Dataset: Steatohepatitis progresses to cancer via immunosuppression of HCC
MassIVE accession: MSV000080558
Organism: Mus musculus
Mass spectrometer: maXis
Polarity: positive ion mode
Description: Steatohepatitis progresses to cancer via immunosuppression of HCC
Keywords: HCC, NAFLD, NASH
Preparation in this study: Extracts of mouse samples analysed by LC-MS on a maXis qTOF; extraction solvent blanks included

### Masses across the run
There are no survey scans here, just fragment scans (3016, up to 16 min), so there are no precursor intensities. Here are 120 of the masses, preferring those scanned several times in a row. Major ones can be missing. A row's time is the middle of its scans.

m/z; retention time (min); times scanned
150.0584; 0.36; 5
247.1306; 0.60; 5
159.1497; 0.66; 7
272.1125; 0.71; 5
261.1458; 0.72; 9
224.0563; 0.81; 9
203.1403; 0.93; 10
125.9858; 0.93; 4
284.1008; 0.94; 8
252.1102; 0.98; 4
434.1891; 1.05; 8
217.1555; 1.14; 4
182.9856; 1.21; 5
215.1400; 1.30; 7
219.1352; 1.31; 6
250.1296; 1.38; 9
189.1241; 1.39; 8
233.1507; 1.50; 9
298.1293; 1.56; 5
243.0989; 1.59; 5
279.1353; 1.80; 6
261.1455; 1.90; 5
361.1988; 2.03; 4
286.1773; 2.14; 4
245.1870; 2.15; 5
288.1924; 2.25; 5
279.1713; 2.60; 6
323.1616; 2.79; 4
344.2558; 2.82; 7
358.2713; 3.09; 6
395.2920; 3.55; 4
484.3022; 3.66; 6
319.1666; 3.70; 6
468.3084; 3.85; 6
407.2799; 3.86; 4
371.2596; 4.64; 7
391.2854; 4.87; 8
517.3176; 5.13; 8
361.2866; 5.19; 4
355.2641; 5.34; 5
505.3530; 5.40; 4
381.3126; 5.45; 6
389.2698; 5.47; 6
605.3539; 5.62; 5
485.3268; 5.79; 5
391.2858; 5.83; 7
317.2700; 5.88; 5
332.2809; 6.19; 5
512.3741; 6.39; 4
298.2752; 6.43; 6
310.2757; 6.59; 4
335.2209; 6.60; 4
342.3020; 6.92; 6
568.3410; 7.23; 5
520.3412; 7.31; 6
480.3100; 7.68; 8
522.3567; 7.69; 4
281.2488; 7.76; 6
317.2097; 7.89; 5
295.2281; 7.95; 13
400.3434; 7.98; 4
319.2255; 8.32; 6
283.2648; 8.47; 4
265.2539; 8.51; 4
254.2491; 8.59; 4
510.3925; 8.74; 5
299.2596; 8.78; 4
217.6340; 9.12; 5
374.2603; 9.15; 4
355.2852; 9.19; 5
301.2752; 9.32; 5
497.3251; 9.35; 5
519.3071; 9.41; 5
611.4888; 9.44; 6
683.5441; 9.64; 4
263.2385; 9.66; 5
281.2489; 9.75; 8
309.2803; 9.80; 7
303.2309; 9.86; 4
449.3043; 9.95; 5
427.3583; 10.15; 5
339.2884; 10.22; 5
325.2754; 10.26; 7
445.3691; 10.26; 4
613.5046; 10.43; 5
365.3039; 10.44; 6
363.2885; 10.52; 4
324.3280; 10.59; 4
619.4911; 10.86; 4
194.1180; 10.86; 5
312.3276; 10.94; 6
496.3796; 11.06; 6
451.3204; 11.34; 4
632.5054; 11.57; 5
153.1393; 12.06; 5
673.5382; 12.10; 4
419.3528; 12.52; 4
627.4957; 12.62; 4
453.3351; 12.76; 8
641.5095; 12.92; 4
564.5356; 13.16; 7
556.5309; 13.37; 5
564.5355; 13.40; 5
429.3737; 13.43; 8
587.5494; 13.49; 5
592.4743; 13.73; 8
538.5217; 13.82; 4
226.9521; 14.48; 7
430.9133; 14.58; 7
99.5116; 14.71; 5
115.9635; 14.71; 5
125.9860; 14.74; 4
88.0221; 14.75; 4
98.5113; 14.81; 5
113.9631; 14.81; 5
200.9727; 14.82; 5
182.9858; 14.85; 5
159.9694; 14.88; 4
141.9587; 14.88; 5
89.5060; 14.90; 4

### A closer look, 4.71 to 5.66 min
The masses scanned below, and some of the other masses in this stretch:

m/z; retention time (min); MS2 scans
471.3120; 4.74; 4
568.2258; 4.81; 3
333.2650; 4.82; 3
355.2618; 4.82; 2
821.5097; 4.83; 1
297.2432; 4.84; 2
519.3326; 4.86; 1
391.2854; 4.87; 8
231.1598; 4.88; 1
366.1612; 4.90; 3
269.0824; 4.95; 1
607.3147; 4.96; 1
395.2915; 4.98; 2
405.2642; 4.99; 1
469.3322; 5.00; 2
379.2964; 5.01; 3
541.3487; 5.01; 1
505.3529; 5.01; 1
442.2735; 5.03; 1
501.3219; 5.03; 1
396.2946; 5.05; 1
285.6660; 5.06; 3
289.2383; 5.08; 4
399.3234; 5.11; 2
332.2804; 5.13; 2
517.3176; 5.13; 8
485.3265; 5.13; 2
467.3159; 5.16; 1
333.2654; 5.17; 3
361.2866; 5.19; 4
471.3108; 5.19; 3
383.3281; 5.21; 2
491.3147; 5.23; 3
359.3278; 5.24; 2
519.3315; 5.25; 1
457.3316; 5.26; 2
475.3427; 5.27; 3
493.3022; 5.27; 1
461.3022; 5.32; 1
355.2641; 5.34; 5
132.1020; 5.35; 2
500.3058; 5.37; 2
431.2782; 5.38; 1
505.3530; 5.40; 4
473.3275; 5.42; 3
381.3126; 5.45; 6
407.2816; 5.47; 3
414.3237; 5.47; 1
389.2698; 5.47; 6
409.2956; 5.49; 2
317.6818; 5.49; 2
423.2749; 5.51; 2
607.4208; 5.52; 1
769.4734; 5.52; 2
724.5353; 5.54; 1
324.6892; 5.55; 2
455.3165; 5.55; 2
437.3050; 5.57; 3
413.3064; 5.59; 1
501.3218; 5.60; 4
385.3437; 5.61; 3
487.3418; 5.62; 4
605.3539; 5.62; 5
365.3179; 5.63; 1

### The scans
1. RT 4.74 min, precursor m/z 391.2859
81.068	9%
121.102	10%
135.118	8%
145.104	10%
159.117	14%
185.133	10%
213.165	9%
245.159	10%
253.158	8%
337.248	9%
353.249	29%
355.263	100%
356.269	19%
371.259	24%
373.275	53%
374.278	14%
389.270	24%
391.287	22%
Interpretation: Composition C24H39O4+; not identified further. Class: Steroids and steroid derivatives.
Peak formulas, by exact mass: 121.102 = C9H13+; 159.117 = C12H15+; 185.133 = C14H17+; 355.263 = C24H35O2+ (2 H2O lost); 373.275 = C24H37O3+ (H2O lost); 391.287 = C24H39O4+ precursor

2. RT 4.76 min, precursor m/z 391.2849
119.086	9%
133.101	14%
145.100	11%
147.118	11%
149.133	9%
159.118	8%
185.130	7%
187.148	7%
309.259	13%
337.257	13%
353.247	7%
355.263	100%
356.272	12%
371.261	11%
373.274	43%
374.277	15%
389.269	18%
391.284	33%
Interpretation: Composition C24H39O4+; not identified further. Class: Steroids and steroid derivatives.
Peak formulas, by exact mass: 119.086 = C9H11+; 133.101 = C10H13+; 147.118 = C11H15+; 149.133 = C11H17+; 159.118 = C12H15+; 187.148 = C14H19+; 309.259 = C23H33+; 355.263 = C24H35O2+ (2 H2O lost); 356.272 = C24H36O2+•; 373.274 = C24H37O3+ (H2O lost); 391.284 = C24H39O4+ precursor

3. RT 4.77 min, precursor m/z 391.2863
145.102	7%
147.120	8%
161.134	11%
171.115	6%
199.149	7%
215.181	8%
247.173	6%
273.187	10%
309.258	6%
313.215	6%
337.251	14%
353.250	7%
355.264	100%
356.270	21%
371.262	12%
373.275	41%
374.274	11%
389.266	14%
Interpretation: Composition C24H39O4+; not identified further. Class: Steroids and steroid derivatives.
Peak formulas, by exact mass: 145.102 = C11H13+; 199.149 = C15H19+ (C9H20O4 lost); 309.258 = C23H33+; 313.215 = C21H29O2+; 337.251 = C24H33O+ (3 H2O lost); 355.264 = C24H35O2+ (2 H2O lost); 373.275 = C24H37O3+ (H2O lost)

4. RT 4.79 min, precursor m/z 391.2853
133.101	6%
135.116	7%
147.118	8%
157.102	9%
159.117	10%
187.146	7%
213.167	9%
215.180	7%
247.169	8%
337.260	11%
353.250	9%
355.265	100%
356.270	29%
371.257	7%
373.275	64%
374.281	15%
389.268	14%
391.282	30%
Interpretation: Composition C24H39O4+; not identified further. Class: Steroids and steroid derivatives.
Peak formulas, by exact mass: 133.101 = C10H13+; 147.118 = C11H15+; 157.102 = C12H13+; 159.117 = C12H15+; 215.180 = C16H23+ (C8H16O4 lost); 247.169 = C16H23O2+ (C8H16O2 lost); 355.265 = C24H35O2+ (2 H2O lost); 373.275 = C24H37O3+ (H2O lost); 391.282 = C24H39O4+ precursor

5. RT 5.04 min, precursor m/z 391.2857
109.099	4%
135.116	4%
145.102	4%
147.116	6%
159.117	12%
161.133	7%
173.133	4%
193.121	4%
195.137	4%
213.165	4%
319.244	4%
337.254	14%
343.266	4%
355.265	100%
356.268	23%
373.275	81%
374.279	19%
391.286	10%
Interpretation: Composition C24H39O4+; not identified further. Class: Steroids and steroid derivatives.
Peak formulas, by exact mass: 147.116 = C11H15+; 159.117 = C12H15+; 161.133 = C12H17+; 195.137 = C12H19O2+ (C12H20O2 lost); 213.165 = C16H21+ (C8H18O4 lost); 337.254 = C24H33O+ (3 H2O lost); 355.265 = C24H35O2+ (2 H2O lost); 373.275 = C24H37O3+ (H2O lost); 391.286 = C24H39O4+ precursor

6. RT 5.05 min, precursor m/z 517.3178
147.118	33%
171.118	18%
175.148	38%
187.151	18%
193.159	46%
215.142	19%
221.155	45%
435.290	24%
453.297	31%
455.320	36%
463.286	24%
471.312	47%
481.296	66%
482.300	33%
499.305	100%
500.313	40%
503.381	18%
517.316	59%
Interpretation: Composition C30H45O7+; not identified further.
Peak formulas, by exact mass: 147.118 = C11H15+; 175.148 = C13H19+; 193.159 = C13H21O+; 435.290 = C29H39O3+; 463.286 = C30H39O4+ (3 H2O lost); 471.312 = C29H43O5+ (CH2O2 lost); 481.296 = C30H41O5+ (2 H2O lost); 499.305 = C30H43O6+ (H2O lost); 500.313 = C30H44O6+•; 517.316 = C30H45O7+ precursor

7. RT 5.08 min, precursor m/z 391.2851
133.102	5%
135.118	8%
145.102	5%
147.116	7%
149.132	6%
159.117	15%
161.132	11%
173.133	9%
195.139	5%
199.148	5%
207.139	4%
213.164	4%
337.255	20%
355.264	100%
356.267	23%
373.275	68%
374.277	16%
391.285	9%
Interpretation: Composition C24H39O4+; not identified further. Class: Steroids and steroid derivatives.
Peak formulas, by exact mass: 133.102 = C10H13+; 135.118 = C10H15+; 145.102 = C11H13+; 147.116 = C11H15+; 149.132 = C11H17+; 159.117 = C12H15+; 161.132 = C12H17+; 173.133 = C13H17+; 195.139 = C12H19O2+ (C12H20O2 lost); 199.148 = C15H19+ (C9H20O4 lost); 207.139 = C13H19O2+ (C11H20O2 lost); 213.164 = C16H21+ (C8H18O4 lost); 355.264 = C24H35O2+ (2 H2O lost); 373.275 = C24H37O3+ (H2O lost); 391.285 = C24H39O4+ precursor

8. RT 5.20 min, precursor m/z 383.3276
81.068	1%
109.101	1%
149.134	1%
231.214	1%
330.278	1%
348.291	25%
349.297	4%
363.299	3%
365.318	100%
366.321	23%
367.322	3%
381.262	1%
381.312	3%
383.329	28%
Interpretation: Likely formula C22H42N2O3 ([M+H]+, ion C22H43N2O3+).
Peak formulas, by exact mass: 348.291 = C22H38NO2+ (H2O + NH3 lost); 365.318 = C22H41N2O2+ (H2O lost); 383.329 = C22H43N2O3+ precursor

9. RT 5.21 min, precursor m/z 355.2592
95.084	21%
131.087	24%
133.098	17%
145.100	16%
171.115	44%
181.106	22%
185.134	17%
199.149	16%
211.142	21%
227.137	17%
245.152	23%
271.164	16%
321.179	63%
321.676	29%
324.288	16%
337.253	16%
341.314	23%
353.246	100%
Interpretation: Unknown.

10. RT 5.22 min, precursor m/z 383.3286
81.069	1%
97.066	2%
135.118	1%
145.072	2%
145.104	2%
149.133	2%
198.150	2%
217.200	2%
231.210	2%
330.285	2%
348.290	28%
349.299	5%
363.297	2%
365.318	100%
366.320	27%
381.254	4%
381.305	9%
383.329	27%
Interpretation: Likely formula C22H42N2O3 ([M+H]+, ion C22H43N2O3+).
Peak formulas, by exact mass: 348.290 = C22H38NO2+ (H2O + NH3 lost); 365.318 = C22H41N2O2+ (H2O lost); 383.329 = C22H43N2O3+ precursor

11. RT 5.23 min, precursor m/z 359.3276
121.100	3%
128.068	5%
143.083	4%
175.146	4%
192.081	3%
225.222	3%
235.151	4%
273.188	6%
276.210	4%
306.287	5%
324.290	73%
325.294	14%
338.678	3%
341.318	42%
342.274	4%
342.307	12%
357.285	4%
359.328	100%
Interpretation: Ion formula probably C20H43N2O3+.
Peak formulas, by exact mass: 225.222 = C15H29O+ (C5H14N2O2 lost); 324.290 = C20H38NO2+ (H2O + NH3 lost); 341.318 = C20H41N2O2+ (H2O lost); 359.328 = C20H43N2O3+ precursor

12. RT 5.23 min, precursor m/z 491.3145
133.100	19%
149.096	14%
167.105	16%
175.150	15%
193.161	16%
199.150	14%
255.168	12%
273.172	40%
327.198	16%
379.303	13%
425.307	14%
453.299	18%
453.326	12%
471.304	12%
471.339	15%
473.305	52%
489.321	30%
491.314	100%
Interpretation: Ion formula probably C30H44NaO4+.

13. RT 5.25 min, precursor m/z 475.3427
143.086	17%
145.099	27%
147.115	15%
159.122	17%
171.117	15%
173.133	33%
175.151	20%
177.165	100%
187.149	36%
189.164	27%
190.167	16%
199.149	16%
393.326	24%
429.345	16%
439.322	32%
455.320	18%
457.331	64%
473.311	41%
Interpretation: Composition C29H47O5+; not identified further.
Peak formulas, by exact mass: 143.086 = C11H11+; 171.117 = C13H15+; 173.133 = C13H17+; 177.165 = C13H21+; 187.149 = C14H19+; 189.164 = C14H21+; 199.149 = C15H19+; 439.322 = C29H43O3+ (2 H2O lost); 457.331 = C29H45O4+ (H2O lost)
Ranked candidates for C29H46O5 [M+H]+: 0.10 CC1CCCC2(C(=O)O)CCC3(C)C(=CCC4C5(C)CC(O)C(O)C(C)(CO)C5CCC43C)C12; 0.90 something else

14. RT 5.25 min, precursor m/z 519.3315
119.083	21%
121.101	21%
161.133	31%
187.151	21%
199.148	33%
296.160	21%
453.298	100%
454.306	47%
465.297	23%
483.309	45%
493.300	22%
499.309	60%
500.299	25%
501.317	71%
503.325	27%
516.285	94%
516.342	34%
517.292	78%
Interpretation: Ion formula probably C30H47O7+. A better scan would help confirm this.

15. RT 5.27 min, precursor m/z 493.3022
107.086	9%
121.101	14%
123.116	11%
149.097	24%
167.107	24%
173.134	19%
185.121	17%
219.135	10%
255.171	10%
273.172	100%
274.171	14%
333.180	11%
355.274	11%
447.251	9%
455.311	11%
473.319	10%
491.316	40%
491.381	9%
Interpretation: By mass alone: 149.097 C10H13O+, 121.101 C9H13+, 107.086 C8H11+.

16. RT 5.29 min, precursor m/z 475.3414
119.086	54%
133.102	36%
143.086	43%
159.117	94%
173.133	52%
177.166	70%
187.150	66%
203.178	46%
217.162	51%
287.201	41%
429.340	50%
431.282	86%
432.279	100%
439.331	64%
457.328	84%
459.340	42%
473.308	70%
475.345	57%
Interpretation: Ion formula probably C29H47O5+. A better scan would help confirm this.

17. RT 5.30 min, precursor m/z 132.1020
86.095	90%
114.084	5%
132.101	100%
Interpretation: Ion formula probably C6H14NO2+. A better scan would help confirm this.

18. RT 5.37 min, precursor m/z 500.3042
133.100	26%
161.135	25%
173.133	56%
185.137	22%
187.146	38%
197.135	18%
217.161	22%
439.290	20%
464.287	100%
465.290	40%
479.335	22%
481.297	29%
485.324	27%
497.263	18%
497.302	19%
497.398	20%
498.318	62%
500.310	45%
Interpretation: Ion formula probably C26H46NO6S+.

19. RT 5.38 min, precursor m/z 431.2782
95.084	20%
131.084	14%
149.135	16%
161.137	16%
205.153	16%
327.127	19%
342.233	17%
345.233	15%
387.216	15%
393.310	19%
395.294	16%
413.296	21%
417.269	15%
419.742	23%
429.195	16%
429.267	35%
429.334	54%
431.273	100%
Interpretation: No confident match or formula.

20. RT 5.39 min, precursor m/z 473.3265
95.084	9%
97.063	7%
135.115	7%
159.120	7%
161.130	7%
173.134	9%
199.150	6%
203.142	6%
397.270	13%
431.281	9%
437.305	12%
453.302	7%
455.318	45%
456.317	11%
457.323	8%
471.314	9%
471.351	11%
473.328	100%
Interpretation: Ion formula probably C29H45O5+. A better scan would help confirm this.

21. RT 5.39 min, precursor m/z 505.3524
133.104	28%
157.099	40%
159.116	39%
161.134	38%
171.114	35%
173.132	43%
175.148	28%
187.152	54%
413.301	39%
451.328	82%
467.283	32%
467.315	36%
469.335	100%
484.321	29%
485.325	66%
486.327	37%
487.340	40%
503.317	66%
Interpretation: Ion formula probably C30H49O6+.

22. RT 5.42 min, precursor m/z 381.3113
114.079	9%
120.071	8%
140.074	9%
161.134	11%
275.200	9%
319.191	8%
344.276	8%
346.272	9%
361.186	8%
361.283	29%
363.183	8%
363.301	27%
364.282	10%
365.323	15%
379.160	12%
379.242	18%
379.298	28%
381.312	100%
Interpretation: Ion formula probably C22H41N2O3+. A better scan would help confirm this.

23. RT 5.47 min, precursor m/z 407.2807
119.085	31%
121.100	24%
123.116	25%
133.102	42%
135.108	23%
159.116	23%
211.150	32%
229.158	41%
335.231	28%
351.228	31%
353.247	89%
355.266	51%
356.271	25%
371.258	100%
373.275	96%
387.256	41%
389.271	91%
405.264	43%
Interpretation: Composition C24H39O5+; not identified further.

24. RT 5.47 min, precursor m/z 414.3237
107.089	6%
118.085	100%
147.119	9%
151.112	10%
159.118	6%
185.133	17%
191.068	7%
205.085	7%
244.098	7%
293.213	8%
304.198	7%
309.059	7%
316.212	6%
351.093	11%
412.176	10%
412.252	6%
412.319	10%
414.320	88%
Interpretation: Ion formula probably C23H44NO5+. A better scan would help confirm this.
Peak formulas, by exact mass: 118.085 = C5H12NO2+; 151.112 = C10H15O+; 159.118 = C12H15+; 185.133 = C14H17+; 205.085 = C12H13O3+; 316.212 = C16H30NO5+ (C7H14 lost); 414.320 = C23H44NO5+ precursor
Ranked candidates for C23H43NO5 [M+H]+: 0.09 18-[[(1S)-1-carboxybutyl]amino]-18-oxooctadecanoic acid, CCCC(NC(=O)CCCCCCCCCCCCCCCCC(=O)O)C(=O)O; 0.03 CC(C)C(NC(=O)CCCCCCCCCCCCCCCCC(=O)O)C(=O)O (in silico); 0.88 something else

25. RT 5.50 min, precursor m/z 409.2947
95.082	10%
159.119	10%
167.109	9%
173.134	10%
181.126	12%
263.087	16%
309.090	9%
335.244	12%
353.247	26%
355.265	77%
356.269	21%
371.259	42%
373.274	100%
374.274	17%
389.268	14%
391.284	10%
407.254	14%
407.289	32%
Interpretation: Likely formula C24H40O5 ([M+H]+, ion C24H41O5+).

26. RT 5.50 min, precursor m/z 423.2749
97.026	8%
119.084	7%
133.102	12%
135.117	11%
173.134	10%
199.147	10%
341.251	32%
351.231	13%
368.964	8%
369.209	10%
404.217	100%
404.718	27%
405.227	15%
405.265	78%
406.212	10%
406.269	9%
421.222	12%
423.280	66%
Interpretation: Precursor loses H2O to 405.265. By mass alone: 135.117 C10H15+.

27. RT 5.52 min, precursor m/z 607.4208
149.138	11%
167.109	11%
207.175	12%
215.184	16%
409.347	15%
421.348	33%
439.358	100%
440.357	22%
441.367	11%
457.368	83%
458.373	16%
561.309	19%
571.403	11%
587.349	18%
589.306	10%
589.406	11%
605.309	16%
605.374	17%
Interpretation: Composition C35H59O8+; not identified further.

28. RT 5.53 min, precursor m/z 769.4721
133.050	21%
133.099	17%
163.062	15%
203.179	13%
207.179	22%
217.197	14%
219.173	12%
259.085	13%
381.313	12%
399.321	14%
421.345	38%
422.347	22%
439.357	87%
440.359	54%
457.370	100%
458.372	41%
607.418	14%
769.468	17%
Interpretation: Ion formula probably C41H69O13+. A better scan would help confirm this.
Peak formulas, by exact mass: 133.050 = C5H9O4+; 203.179 = C15H23+; 219.173 = C15H23O+; 421.345 = C30H45O+; 439.357 = C30H47O2+; 457.370 = C30H49O3+; 607.418 = C35H59O8+ (C6H10O5 lost); 769.468 = C41H69O13+ precursor

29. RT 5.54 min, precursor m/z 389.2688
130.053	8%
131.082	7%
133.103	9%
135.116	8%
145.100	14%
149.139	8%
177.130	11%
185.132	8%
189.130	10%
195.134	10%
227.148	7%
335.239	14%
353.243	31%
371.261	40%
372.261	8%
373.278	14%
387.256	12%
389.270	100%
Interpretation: Ion formula probably C24H37O4+.

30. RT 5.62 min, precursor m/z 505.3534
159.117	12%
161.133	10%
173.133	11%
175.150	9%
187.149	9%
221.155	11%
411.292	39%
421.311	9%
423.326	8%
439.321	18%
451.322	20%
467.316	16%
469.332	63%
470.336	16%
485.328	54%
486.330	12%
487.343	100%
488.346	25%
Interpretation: Composition C30H49O6+; not identified further.
Peak formulas, by exact mass: 159.117 = C12H15+; 161.133 = C12H17+; 173.133 = C13H17+; 187.149 = C14H19+; 221.155 = C14H21O2+; 411.292 = C27H39O3+; 421.311 = C29H41O2+; 423.326 = C29H43O2+; 439.321 = C29H43O3+; 451.322 = C30H43O3+ (3 H2O lost); 469.332 = C30H45O4+ (2 H2O lost); 487.343 = C30H47O5+ (H2O lost)

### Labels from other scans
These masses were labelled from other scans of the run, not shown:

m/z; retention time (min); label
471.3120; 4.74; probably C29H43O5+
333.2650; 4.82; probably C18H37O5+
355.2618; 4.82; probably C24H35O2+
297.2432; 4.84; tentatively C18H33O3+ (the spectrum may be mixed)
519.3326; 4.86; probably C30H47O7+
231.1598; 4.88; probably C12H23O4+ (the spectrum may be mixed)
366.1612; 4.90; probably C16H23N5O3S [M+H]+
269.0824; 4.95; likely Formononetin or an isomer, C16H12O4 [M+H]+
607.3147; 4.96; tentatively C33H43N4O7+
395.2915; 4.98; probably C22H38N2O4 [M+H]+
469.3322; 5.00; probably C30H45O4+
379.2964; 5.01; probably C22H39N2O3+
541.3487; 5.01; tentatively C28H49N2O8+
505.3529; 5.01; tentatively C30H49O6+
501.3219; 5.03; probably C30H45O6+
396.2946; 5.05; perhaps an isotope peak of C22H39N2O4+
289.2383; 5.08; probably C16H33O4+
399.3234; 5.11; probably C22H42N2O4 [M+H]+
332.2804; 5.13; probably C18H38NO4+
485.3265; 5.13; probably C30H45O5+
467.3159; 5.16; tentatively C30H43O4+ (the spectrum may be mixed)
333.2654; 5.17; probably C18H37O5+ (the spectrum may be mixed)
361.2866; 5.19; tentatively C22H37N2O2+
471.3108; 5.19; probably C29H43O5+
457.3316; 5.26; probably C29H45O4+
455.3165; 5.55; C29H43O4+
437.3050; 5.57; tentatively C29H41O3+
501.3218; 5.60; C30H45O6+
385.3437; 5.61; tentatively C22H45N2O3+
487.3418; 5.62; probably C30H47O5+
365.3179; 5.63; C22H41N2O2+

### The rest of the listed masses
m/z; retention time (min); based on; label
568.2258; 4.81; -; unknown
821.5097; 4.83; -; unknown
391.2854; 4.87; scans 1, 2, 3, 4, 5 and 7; C24H39O4+
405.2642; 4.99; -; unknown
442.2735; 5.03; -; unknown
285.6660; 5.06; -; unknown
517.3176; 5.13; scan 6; C30H45O7+
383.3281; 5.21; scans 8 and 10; probably C22H42N2O3 [M+H]+
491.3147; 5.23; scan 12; tentatively C30H44NaO4+
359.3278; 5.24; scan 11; tentatively C20H43N2O3+
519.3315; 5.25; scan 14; tentatively C30H47O7+
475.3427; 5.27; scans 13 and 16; C29H47O5+
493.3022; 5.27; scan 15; unknown
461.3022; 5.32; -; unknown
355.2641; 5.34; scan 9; unknown
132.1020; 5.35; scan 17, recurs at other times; tentatively C6H14NO2+ (perhaps background, or a peak's tail)
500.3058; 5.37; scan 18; tentatively C26H46NO6S+
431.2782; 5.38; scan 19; unknown
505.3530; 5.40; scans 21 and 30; tentatively C30H49O6+
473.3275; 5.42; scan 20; tentatively C29H45O5+
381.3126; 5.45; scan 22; tentatively C22H41N2O3+
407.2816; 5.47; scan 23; probably C24H39O5+
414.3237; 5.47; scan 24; tentatively C23H44NO5+
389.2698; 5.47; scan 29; tentatively C24H37O4+
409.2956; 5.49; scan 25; probably C24H40O5 [M+H]+
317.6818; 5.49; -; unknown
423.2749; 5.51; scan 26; unknown
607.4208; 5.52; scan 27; probably C35H59O8+
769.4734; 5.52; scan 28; tentatively C41H69O13+
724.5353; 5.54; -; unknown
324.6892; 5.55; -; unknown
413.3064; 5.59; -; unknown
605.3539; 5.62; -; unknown